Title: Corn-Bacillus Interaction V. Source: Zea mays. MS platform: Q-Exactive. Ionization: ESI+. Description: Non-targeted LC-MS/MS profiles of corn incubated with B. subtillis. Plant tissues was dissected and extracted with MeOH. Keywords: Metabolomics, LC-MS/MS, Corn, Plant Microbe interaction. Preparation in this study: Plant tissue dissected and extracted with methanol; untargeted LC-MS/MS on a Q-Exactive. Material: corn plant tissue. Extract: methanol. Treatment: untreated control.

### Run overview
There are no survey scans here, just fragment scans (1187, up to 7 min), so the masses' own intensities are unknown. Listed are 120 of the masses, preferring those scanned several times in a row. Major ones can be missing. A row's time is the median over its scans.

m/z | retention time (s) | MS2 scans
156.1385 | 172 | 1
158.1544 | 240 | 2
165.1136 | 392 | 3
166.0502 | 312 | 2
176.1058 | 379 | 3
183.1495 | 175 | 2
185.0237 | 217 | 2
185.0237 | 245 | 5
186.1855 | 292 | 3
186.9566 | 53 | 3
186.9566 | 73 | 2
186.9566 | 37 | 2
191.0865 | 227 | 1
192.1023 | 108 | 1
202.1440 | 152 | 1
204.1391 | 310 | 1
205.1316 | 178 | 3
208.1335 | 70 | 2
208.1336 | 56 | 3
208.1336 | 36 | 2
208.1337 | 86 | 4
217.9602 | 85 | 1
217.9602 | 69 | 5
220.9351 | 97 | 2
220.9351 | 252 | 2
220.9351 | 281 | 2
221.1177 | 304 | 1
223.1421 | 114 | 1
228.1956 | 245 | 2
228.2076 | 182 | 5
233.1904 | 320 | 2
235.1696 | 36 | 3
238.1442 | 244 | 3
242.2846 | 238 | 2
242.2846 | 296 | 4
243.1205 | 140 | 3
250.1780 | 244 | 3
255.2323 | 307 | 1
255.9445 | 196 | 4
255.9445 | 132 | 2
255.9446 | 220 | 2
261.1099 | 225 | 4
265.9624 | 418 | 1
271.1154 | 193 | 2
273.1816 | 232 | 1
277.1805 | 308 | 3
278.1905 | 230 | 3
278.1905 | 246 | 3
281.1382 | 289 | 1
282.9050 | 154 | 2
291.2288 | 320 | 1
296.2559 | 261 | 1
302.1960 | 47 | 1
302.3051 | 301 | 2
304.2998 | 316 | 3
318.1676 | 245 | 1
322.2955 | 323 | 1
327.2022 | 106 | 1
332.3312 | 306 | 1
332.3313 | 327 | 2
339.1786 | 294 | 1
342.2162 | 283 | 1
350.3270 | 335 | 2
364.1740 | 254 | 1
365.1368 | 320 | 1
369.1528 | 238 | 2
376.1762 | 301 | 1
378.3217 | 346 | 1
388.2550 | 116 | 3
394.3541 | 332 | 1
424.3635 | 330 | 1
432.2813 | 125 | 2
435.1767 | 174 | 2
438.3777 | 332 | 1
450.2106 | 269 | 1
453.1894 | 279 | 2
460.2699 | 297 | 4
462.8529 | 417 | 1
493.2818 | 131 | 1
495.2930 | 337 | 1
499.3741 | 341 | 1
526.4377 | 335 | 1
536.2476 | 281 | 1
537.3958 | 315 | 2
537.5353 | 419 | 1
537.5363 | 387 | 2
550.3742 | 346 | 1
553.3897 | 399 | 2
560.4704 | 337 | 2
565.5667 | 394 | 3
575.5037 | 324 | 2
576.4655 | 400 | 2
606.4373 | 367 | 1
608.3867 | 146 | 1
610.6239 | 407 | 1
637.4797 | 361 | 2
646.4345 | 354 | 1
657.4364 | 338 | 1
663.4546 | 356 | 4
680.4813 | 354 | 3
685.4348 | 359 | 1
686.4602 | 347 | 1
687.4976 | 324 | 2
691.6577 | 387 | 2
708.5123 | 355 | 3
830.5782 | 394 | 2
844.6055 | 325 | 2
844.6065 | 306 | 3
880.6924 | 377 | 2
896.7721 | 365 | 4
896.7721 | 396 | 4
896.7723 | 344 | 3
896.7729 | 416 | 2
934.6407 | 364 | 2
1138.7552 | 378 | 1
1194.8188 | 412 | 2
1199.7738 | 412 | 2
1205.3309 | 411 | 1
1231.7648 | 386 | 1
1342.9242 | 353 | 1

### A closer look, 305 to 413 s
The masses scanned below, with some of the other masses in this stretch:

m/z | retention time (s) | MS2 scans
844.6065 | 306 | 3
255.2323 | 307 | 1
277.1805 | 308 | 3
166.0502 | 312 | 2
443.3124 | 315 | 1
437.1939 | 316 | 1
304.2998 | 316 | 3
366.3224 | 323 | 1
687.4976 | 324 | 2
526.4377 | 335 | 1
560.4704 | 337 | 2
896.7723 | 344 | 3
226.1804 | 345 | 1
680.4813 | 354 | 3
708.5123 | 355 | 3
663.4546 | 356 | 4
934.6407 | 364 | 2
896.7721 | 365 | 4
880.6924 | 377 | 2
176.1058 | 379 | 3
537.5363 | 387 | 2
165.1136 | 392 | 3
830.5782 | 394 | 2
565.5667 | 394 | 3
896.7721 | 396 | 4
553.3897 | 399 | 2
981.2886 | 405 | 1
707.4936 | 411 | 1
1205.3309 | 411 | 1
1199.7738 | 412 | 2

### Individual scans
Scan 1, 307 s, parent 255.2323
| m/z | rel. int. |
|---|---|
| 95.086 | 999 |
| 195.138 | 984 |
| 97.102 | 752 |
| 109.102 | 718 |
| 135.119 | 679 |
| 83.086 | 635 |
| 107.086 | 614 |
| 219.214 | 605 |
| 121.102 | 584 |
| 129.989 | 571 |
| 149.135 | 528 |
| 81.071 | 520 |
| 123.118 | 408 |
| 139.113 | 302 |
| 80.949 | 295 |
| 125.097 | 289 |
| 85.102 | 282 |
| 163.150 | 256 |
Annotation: The ion is C16H31O2+.

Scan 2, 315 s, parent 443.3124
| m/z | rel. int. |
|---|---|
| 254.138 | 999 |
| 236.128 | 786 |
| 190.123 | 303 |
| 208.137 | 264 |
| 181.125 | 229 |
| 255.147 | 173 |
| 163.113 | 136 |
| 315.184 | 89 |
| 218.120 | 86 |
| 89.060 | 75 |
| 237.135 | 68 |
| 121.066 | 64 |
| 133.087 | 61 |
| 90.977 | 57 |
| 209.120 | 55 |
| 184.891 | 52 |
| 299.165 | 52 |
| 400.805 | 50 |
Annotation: Candidate ion formulas, none certain: C23H43N2O6+ 0.25.

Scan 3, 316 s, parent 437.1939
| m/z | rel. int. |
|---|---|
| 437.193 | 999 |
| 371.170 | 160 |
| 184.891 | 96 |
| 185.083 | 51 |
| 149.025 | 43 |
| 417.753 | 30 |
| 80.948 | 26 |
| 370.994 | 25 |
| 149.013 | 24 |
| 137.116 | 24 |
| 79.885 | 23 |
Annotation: Tentative composition C24H30NaO6+. A better scan would help confirm this.

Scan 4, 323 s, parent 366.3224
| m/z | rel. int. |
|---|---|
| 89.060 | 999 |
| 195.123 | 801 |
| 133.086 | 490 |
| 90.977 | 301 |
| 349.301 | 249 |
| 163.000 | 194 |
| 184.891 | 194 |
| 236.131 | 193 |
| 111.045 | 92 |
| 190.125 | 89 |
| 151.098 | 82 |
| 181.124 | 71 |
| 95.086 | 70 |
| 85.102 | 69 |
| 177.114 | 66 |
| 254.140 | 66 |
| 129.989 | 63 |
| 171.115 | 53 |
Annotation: Tentative composition C19H44NO5+. Another ion of the same compound would help confirm this.
Peak assignments: m/z 85.102 C6H13+; m/z 95.086 C7H11+; m/z 111.045 C6H7O2+; m/z 195.123 C8H19O5+

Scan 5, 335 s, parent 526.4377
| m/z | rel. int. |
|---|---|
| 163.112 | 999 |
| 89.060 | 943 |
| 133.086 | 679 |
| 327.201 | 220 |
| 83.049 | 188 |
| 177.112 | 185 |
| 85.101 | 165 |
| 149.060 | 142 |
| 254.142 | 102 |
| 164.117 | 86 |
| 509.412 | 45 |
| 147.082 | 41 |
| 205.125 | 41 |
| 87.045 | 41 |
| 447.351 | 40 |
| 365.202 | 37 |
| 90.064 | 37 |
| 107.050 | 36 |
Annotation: No annotation.

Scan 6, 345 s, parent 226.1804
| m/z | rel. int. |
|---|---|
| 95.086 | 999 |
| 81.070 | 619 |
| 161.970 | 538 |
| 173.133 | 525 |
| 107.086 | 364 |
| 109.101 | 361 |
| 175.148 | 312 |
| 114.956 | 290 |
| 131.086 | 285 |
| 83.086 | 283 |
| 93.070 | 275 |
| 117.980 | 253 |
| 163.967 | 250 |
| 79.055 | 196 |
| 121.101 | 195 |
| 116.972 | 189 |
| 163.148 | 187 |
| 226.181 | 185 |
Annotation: The ion is C13H24NO2+. A better scan would help confirm this.
Peak assignments: m/z 79.055 C6H7+; m/z 81.070 C6H9+; m/z 83.086 C6H11+; m/z 93.070 C7H9+; m/z 95.086 C7H11+; m/z 107.086 C8H11+; m/z 109.101 C8H13+; m/z 121.101 C9H13+; m/z 131.086 C10H11+; m/z 163.148 C12H19+ (CH5NO2 lost); m/z 173.133 C13H17+ (2 H2O + NH3 lost); m/z 226.181 C13H24NO2+ (precursor)

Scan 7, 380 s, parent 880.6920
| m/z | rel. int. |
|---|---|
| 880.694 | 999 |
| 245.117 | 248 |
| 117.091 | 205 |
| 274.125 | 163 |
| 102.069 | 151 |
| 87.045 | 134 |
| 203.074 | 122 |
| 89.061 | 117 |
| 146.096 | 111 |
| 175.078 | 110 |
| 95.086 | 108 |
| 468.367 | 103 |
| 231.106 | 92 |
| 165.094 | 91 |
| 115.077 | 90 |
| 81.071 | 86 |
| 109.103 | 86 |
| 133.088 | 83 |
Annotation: Unknown.

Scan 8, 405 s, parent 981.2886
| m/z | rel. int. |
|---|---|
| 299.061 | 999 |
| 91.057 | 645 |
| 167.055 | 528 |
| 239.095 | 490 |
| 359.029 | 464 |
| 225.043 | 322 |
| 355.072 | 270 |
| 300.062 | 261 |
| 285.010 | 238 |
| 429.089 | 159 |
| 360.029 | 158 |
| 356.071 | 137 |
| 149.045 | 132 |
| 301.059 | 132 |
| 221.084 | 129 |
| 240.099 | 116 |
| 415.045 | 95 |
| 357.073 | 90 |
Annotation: Likely siloxane background ion.

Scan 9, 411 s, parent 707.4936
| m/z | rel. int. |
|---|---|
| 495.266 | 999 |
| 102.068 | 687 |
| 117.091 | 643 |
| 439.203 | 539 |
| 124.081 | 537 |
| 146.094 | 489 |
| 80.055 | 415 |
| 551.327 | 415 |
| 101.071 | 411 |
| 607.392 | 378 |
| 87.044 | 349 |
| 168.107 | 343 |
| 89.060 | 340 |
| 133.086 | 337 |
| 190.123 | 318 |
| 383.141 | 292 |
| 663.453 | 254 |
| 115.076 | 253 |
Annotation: Unknown.

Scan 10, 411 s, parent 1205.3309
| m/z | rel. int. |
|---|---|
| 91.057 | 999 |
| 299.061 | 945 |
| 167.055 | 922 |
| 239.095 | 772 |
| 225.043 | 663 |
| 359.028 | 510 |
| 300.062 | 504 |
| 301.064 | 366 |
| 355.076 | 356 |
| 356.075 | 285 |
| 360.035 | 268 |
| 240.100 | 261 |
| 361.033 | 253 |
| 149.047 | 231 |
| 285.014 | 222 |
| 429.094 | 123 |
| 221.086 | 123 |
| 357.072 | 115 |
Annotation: Likely siloxane background ion.

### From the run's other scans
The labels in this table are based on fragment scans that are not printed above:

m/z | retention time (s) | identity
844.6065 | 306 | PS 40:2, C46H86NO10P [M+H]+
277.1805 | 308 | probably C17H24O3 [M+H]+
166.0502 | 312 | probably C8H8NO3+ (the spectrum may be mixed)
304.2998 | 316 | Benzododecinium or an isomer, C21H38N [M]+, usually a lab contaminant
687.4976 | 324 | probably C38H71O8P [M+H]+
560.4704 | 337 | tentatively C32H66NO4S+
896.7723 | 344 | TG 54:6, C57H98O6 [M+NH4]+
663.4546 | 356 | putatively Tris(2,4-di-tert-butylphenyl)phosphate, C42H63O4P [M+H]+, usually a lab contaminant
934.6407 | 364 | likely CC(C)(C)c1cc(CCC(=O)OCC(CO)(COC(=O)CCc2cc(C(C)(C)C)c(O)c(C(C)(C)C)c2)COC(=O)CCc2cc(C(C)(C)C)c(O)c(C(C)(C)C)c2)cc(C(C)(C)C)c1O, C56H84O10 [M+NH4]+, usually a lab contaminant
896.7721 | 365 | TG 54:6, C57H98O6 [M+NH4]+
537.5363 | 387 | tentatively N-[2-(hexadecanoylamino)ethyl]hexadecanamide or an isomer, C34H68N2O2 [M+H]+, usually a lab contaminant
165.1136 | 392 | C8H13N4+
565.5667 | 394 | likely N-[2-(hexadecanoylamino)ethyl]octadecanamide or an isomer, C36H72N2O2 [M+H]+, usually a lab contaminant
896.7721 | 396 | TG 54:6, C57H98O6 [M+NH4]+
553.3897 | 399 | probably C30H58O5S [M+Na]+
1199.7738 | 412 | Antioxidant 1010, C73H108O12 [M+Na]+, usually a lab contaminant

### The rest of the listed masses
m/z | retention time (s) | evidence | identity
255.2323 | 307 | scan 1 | probably C16H31O2+
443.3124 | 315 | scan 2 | no label
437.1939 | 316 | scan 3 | tentatively C24H30NaO6+
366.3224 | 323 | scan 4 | tentatively C19H44NO5+
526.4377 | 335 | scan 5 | no label
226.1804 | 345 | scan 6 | probably C13H24NO2+
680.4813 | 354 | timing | probably [M+NH4]+ of the molecule that gives 663.4546 (putatively Tris(2,4-di-tert-butylphenyl)phosphate), usually a lab contaminant
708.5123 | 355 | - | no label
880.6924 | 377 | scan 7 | no label
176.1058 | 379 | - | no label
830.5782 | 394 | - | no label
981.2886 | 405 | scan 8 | probably a siloxane background ion
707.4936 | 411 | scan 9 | no label
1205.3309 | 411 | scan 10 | probably a siloxane background ion

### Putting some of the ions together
- At 356 s, 2 masses probably come from one molecule, putatively Tris(2,4-di-tert-butylphenyl)phosphate (C42H63O4P), usually a lab contaminant: 663.4546 [M+H]+ and 680.4813 [M+NH4]+.